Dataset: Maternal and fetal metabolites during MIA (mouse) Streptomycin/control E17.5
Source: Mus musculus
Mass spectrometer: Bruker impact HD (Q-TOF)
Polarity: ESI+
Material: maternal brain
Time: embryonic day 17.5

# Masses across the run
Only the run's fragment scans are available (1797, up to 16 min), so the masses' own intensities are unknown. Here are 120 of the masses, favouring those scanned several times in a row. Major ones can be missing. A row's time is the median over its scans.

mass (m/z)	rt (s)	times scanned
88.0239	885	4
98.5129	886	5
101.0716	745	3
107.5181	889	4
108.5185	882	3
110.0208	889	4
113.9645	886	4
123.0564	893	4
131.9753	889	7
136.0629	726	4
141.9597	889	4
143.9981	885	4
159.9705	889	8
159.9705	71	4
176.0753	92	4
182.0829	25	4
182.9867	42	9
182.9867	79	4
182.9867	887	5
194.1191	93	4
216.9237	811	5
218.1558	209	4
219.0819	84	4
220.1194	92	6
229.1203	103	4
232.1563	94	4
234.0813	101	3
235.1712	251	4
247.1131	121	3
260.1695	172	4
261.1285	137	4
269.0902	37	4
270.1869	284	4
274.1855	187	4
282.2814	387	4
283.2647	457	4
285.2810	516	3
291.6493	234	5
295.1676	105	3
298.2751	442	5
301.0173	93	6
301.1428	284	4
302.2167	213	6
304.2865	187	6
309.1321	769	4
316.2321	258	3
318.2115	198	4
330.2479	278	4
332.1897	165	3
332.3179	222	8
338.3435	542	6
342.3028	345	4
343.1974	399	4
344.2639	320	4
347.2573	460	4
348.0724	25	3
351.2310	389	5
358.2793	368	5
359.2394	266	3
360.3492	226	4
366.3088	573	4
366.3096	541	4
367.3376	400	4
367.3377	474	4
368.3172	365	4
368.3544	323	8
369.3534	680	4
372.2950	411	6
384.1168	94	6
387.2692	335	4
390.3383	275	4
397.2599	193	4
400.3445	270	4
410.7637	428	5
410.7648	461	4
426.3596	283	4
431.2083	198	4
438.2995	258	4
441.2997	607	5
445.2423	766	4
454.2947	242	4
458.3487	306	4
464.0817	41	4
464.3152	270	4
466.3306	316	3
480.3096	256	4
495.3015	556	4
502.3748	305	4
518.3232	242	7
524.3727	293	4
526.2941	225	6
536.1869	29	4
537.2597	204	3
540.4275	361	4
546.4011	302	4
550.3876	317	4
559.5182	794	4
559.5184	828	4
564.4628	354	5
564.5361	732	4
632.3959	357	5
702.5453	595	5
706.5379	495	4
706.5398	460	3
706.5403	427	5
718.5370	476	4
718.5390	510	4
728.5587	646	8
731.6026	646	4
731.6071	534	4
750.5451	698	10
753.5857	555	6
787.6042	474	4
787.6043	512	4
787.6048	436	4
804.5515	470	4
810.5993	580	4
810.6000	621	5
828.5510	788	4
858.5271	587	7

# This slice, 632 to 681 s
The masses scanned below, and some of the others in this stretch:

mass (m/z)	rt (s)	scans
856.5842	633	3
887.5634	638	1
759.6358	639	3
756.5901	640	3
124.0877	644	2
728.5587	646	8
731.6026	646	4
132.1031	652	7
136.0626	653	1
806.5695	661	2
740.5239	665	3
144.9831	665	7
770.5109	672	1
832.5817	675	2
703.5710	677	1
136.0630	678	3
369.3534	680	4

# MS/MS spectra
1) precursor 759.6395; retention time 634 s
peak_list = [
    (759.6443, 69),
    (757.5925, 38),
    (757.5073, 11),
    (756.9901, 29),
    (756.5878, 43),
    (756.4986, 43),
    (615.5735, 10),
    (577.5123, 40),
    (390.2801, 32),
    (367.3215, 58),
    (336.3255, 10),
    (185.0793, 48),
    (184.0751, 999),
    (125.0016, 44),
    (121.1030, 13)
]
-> sphingomyelin; SM 38:1;O2; C43H87N2O6P; [M+H]+. Sum composition; the individual chains are not resolved.
Peak formulas, by exact mass:
125.0016: C2H6O4P+
184.0751: C5H15NO4P+
367.3215: C23H43O3+
577.5123: C32H70N2O4P+
759.6443: C43H88N2O6P+ (precursor)

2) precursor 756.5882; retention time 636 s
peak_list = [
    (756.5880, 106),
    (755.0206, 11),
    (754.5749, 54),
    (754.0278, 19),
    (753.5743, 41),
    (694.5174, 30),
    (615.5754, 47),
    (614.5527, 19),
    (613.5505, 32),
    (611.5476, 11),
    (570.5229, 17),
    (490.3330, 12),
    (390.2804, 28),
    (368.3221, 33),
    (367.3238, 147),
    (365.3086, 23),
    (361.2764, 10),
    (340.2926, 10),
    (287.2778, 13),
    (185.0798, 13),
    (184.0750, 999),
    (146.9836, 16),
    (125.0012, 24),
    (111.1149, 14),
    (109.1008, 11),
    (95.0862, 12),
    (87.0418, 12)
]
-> Best ion formula, uncertain: C43H83NO7P+. Estimated probability 0.81.
Peak formulas, by exact mass:
184.0750: C5H15NO4P+
367.3238: C23H43O3+
615.5754: C41H75O3+
756.5880: C43H83NO7P+ (precursor)

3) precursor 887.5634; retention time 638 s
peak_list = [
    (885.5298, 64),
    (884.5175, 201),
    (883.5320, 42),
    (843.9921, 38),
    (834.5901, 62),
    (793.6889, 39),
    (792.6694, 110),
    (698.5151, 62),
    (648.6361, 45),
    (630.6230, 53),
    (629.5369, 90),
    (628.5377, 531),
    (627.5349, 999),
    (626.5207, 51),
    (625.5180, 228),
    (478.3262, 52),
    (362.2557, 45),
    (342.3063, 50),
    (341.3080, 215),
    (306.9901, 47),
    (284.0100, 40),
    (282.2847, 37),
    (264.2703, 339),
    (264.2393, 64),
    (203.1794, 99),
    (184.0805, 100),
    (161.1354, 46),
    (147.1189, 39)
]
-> Likely the lipid PI 38:4 (C47H83O13P, [M+H]+). Estimated probability 0.74.
Peak formulas, by exact mass:
203.1794: C15H23+
341.3080: C21H41O3+
627.5349: C41H71O4+

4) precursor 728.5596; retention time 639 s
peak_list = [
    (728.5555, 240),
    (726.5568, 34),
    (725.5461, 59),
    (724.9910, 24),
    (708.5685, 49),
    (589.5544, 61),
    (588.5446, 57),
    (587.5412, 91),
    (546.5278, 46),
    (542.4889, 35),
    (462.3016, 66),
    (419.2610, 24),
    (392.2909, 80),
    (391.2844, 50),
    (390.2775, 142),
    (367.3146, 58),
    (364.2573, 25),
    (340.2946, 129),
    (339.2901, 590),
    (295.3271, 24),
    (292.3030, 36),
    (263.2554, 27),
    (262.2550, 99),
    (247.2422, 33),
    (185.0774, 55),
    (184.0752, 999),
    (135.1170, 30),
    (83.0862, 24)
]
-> Ion formula C41H79NO7P+; adduct and structure open. Estimated probability 0.98.
Peak formulas, by exact mass:
184.0752: C5H15NO4P+
262.2550: C18H32N+
339.2901: C21H39O3+
390.2775: C20H41NO4P+
391.2844: C24H39O4+
462.3016: C23H45NO6P+
546.5278: C36H68NO2+
587.5412: C39H71O3+
728.5555: C41H79NO7P+ (precursor)

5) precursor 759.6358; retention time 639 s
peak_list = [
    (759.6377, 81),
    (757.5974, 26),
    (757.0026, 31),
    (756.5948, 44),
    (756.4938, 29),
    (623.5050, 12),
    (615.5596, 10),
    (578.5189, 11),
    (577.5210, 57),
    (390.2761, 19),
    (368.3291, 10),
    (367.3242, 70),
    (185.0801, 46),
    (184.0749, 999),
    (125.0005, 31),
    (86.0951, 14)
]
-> Lipid: SM 38:1;O2 (C43H87N2O6P, [M+H]+).
Peak formulas, by exact mass:
184.0749: C5H15NO4P+
759.6377: C43H88N2O6P+ (precursor)

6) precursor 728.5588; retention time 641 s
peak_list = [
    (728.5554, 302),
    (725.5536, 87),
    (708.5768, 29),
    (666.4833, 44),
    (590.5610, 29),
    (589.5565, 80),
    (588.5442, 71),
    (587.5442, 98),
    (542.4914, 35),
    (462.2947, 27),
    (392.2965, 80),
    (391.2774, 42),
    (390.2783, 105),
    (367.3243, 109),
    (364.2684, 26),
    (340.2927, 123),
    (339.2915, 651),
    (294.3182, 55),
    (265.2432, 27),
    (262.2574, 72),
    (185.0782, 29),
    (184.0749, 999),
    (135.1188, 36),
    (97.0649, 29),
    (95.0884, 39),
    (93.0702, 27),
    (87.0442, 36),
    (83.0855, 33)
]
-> Ion formula C41H79NO7P+; adduct and structure open. Estimated probability 0.98. Class: Glycerophospholipids.
Peak formulas, by exact mass:
184.0749: C5H15NO4P+
294.3182: C20H40N+
339.2915: C21H39O3+
367.3243: C23H43O3+
390.2783: C20H41NO4P+
587.5442: C39H71O3+
589.5565: C39H73O3+
728.5554: C41H79NO7P+ (precursor)

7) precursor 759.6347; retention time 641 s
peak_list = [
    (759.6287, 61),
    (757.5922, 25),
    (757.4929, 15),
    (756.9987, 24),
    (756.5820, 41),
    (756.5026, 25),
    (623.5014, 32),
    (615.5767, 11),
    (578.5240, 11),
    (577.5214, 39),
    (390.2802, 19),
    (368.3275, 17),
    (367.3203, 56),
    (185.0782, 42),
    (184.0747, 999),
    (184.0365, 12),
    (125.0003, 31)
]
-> C43H88N2O6P+; most likely C43H87N2O6P as [M+H]+. No structure assigned. Estimated probability 0.96. Class: Sphingolipids.
Peak formulas, by exact mass:
184.0747: C5H15NO4P+
367.3203: C23H43O3+

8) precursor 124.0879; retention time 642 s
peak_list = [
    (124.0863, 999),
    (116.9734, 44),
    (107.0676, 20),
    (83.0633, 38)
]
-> Best ion formula, uncertain: C6H10N3+. This scan alone may not settle the call.

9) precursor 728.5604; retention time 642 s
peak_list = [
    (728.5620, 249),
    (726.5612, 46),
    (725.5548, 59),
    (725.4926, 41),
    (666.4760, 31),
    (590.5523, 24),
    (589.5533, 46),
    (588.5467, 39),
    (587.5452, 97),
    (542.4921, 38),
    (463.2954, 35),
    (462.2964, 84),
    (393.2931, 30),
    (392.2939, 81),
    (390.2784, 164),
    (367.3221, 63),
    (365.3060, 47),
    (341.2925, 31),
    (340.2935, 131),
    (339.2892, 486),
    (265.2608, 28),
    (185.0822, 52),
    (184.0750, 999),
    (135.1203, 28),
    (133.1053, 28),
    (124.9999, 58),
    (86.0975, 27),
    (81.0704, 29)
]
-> Ion formula C41H79NO7P+; adduct and structure open. Estimated probability 0.98. Class: Glycerophospholipids.
Peak formulas, by exact mass:
124.9999: C2H6O4P+
184.0750: C5H15NO4P+
185.0822: C9H13O4+
339.2892: C21H39O3+
365.3060: C23H41O3+
367.3221: C23H43O3+
390.2784: C20H41NO4P+
392.2939: C20H43NO4P+
587.5452: C39H71O3+
728.5620: C41H79NO7P+ (precursor)

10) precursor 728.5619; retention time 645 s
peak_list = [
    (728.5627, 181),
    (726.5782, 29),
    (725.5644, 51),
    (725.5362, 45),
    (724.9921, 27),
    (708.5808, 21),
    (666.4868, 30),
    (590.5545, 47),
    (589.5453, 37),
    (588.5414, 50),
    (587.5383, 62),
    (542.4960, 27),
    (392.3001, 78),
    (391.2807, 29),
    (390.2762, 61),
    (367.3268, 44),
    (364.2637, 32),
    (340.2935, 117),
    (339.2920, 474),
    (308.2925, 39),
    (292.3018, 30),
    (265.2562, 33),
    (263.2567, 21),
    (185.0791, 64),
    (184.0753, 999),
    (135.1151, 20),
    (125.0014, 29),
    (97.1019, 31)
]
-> Ion formula C41H79NO7P+; adduct and structure open. Estimated probability 0.98.
Peak formulas, by exact mass:
184.0753: C5H15NO4P+
339.2920: C21H39O3+
390.2762: C20H41NO4P+
590.5545: C38H72NO3+
728.5627: C41H79NO7P+ (precursor)

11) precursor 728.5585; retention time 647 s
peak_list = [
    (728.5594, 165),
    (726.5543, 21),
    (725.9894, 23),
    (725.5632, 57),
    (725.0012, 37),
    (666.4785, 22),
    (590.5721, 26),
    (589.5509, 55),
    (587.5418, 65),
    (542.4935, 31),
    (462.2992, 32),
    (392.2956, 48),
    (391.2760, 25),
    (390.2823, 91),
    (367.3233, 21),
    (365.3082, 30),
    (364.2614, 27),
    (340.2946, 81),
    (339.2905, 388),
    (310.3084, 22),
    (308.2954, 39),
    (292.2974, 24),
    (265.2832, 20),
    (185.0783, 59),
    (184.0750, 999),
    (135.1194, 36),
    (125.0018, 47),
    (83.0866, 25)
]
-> Ion formula C41H79NO7P+; adduct and structure open. Estimated probability 0.98. Class: Glycerophospholipids.
Peak formulas, by exact mass:
184.0750: C5H15NO4P+
339.2905: C21H39O3+
390.2823: C27H36NO+
587.5418: C39H71O3+
728.5594: C41H79NO7P+ (precursor)

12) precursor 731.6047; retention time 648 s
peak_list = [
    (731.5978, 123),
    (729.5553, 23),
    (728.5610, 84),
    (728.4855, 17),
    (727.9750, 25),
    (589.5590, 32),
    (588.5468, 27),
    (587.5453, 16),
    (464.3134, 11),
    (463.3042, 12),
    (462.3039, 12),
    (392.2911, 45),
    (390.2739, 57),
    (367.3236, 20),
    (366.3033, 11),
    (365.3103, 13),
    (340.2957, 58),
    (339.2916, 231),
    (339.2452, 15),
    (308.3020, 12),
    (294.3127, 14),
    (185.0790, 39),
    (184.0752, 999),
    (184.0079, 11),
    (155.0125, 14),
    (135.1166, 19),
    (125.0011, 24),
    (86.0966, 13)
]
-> Level 3: SM 36:1;O2 | C41H83N2O6P | [M+H]+. Only the total of carbons and double bonds is known.
Peak formulas, by exact mass:
184.0752: C5H15NO4P+
339.2916: C21H39O3+

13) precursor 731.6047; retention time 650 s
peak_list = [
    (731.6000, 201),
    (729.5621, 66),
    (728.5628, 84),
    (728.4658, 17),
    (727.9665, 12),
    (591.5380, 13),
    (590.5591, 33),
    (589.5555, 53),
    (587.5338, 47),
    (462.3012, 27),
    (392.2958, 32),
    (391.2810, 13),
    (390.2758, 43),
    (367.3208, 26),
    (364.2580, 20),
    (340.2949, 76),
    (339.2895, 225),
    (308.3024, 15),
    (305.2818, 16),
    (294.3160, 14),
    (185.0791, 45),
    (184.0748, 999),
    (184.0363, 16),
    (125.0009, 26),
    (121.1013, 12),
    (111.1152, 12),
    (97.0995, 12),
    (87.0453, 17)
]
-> Fragments are those of a sphingomyelin. Mass fits SM 36:1;O2, C41H83N2O6P, as [M+H]+. Only the total of carbons and double bonds is known.
Peak formulas, by exact mass:
184.0748: C5H15NO4P+
339.2895: C21H39O3+

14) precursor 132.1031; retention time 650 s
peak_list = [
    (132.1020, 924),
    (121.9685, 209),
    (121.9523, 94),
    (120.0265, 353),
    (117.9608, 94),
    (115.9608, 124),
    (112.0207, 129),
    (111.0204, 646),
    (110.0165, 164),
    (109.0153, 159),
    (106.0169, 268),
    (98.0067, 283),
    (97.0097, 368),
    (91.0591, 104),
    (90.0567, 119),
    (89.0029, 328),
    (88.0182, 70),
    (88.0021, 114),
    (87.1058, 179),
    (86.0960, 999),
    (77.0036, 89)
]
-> Tentatively Leucine, CC(C)CC(N)C(=O)O or a related isomer (C6H13NO2, [M+H]+). Much of the strong signal is not assigned to this ion.

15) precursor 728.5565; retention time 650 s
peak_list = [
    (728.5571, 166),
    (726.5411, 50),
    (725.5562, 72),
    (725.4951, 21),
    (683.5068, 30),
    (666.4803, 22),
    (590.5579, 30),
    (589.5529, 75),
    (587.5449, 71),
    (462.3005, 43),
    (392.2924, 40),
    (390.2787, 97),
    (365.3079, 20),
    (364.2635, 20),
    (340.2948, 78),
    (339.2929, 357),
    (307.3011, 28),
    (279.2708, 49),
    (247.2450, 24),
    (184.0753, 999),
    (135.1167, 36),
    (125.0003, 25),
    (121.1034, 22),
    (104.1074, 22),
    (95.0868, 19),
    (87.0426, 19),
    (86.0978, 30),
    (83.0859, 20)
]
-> Ion formula C41H79NO7P+; adduct and structure open. Estimated probability 0.98.
Peak formulas, by exact mass:
184.0753: C5H15NO4P+
279.2708: C19H35O+
339.2929: C21H39O3+
392.2924: C20H43NO4P+
462.3005: C23H45NO6P+
587.5449: C39H71O3+
728.5571: C41H79NO7P+ (precursor)

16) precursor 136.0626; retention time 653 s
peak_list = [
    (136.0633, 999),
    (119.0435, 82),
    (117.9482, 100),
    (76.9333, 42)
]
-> Best ion formula, uncertain: C5H6N5+.

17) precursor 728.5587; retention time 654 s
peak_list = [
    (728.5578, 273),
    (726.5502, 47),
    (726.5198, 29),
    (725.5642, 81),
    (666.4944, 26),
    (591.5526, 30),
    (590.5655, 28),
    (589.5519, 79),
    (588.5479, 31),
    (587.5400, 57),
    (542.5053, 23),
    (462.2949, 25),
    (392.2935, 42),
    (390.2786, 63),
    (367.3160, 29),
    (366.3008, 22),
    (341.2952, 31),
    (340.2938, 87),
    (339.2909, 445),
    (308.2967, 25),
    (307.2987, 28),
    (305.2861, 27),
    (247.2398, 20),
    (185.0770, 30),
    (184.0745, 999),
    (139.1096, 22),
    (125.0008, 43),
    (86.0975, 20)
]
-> Ion formula C41H79NO7P+; adduct and structure open. Estimated probability 0.98.
Peak formulas, by exact mass:
125.0008: C2H6O4P+
184.0745: C5H15NO4P+
339.2909: C21H39O3+
392.2935: C20H43NO4P+
587.5400: C39H71O3+
728.5578: C41H79NO7P+ (precursor)

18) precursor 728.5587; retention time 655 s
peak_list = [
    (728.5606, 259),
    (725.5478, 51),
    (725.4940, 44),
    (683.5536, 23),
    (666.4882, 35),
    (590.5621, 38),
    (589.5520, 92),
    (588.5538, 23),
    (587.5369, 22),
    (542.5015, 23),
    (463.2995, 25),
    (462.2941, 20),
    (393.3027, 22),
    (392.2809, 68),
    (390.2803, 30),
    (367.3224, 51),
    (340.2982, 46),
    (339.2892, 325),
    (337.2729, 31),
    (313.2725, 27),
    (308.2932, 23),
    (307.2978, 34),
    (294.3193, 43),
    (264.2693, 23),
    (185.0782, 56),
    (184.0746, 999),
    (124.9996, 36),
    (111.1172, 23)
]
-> Ion formula C41H79NO7P+; adduct and structure open. Estimated probability 0.98. Class: Glycerophospholipids.
Peak formulas, by exact mass:
184.0746: C5H15NO4P+
339.2892: C21H39O3+
367.3224: C23H43O3+
392.2809: C23H38NO4+
728.5606: C41H79NO7P+ (precursor)

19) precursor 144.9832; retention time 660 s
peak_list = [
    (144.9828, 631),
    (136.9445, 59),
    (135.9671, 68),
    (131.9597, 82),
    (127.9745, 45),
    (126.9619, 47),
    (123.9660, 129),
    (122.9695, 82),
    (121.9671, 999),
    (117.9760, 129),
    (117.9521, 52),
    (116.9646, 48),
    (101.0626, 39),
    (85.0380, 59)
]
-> Reads as inorganic or metal-containing ion. Estimated probability 0.80.

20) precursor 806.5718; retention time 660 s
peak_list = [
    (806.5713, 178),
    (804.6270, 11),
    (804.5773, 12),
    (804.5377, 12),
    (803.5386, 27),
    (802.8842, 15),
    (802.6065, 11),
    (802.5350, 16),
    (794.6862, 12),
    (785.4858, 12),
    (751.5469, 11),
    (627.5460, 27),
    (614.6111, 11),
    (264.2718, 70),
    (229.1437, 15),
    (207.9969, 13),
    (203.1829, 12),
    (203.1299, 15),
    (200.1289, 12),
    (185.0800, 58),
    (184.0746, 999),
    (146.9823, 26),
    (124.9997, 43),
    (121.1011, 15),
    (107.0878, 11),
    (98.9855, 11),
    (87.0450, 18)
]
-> C46H81NO8P+; most likely C46H80NO8P as [M+H]+. No structure assigned. Estimated probability 0.91.
Peak formulas, by exact mass:
124.9997: C2H6O4P+
184.0746: C5H15NO4P+
264.2718: C18H34N+
806.5713: C46H81NO8P+ (precursor)

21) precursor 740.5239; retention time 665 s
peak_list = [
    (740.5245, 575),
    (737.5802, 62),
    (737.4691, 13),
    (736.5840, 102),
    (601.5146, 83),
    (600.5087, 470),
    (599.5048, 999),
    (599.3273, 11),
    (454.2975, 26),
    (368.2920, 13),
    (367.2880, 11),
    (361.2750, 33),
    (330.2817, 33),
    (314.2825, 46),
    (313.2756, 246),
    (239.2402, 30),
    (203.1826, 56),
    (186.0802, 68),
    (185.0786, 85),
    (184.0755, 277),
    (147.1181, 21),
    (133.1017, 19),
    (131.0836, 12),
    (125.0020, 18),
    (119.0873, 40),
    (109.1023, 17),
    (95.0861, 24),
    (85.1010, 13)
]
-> Ion formula C41H75NO8P+; adduct and structure open. Estimated probability 1.00. Class: Glycerophospholipids.
Peak formulas, by exact mass:
119.0873: C9H11+
313.2756: C19H37O3+
599.5048: C39H67O4+
740.5245: C41H75NO8P+ (precursor)

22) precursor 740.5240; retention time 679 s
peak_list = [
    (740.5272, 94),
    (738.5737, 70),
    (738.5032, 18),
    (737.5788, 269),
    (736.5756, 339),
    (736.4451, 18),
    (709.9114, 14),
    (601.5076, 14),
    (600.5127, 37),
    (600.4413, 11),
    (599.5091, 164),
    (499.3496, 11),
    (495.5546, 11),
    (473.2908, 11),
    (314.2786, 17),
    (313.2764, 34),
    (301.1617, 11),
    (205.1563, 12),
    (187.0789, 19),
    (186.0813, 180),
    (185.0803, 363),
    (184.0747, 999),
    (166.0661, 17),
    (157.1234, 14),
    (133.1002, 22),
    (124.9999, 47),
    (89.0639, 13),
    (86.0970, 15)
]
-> Ion formula C41H75NO8P+; adduct and structure open. Estimated probability 0.97.
Peak formulas, by exact mass:
124.9999: C2H6O4P+
184.0747: C5H15NO4P+
599.5091: C39H67O4+
740.5272: C41H75NO8P+ (precursor)

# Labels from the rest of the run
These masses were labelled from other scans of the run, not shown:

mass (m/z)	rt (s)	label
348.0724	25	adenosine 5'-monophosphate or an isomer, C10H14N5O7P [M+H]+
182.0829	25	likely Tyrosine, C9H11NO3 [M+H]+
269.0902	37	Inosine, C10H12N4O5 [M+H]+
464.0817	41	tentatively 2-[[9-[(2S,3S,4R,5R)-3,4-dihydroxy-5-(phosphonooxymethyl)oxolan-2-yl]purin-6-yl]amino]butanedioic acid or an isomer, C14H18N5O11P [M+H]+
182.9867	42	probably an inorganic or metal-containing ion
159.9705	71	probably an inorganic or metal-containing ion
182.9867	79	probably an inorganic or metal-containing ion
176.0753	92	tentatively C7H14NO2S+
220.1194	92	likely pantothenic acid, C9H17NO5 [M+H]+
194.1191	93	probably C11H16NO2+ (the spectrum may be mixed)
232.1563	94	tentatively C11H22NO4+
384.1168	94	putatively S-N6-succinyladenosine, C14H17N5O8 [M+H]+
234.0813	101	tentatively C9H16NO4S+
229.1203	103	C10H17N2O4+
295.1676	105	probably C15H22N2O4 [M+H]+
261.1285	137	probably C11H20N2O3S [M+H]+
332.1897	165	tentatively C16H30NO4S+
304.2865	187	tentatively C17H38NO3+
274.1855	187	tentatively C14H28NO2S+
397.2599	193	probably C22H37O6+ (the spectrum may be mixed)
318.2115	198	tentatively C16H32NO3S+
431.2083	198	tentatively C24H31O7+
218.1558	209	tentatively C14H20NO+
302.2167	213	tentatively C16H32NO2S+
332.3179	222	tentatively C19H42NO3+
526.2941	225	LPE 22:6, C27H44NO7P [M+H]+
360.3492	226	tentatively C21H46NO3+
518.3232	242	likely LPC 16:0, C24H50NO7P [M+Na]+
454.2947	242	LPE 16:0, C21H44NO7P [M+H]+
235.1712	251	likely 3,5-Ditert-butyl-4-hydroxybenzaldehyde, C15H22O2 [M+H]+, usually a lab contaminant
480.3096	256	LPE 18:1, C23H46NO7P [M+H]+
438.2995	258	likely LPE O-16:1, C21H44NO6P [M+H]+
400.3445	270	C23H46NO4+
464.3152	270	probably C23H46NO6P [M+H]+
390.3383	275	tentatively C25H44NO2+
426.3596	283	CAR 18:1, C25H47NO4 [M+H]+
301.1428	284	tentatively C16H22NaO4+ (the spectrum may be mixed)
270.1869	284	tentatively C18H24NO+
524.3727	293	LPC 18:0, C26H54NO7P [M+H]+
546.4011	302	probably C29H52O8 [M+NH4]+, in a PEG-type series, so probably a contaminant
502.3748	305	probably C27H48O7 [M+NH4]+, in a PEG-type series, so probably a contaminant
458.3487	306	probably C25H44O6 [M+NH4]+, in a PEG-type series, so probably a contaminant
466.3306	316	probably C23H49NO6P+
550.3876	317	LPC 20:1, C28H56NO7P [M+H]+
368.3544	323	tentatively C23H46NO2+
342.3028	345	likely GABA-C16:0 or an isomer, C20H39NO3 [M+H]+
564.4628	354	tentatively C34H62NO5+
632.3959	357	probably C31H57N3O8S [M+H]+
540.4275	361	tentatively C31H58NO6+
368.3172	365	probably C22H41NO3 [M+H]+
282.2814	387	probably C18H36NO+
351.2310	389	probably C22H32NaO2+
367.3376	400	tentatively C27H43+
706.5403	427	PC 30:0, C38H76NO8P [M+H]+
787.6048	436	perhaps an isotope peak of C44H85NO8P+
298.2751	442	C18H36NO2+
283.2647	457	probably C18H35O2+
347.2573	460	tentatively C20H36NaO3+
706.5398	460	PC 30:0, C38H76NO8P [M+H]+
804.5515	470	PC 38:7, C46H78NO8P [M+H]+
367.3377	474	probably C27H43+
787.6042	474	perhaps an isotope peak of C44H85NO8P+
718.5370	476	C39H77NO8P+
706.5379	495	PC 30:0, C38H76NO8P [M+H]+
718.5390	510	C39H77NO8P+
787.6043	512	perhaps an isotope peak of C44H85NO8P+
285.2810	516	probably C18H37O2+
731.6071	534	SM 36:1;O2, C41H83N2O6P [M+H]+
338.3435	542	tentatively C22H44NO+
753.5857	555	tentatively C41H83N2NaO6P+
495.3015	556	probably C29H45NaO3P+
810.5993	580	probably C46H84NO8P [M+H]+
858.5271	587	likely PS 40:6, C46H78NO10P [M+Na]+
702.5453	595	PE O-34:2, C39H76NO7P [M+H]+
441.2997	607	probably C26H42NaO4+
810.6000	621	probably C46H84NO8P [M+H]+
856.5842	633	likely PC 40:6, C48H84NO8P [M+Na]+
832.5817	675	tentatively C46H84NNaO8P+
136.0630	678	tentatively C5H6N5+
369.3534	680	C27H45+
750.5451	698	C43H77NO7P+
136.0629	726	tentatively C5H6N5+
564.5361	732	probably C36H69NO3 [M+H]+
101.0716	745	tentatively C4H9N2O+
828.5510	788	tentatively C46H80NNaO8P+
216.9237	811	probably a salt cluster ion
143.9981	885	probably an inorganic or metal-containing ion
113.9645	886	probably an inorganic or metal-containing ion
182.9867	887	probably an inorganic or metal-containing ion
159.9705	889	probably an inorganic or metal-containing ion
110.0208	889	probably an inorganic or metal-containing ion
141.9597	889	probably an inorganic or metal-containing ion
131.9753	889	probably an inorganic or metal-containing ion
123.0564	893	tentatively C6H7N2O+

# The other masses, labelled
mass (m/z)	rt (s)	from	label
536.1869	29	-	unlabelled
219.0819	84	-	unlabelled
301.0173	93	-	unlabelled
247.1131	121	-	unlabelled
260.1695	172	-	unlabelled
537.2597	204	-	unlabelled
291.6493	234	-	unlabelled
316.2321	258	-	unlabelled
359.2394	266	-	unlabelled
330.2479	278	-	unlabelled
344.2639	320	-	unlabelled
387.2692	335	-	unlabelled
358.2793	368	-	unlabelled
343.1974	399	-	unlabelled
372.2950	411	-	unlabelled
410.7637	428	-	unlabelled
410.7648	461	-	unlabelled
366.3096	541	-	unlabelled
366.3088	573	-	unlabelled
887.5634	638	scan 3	likely PI 38:4, C47H83O13P [M+H]+
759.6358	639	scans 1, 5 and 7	SM 38:1;O2, C43H87N2O6P [M+H]+
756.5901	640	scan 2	tentatively C43H83NO7P+
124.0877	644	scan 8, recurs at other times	tentatively C6H10N3+ (perhaps background, or a peak's tail)
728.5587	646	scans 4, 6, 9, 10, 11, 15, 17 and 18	C41H79NO7P+
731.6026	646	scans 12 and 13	SM 36:1;O2, C41H83N2O6P [M+H]+
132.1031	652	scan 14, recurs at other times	tentatively Leucine or an isomer, C6H13NO2 [M+H]+ (the spectrum may be mixed) (perhaps background, or a peak's tail)
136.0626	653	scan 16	tentatively C5H6N5+
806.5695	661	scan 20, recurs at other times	probably C46H80NO8P [M+H]+ (perhaps background, or a peak's tail)
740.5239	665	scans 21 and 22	C41H75NO8P+
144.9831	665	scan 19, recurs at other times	probably an inorganic or metal-containing ion (perhaps background, or a peak's tail)
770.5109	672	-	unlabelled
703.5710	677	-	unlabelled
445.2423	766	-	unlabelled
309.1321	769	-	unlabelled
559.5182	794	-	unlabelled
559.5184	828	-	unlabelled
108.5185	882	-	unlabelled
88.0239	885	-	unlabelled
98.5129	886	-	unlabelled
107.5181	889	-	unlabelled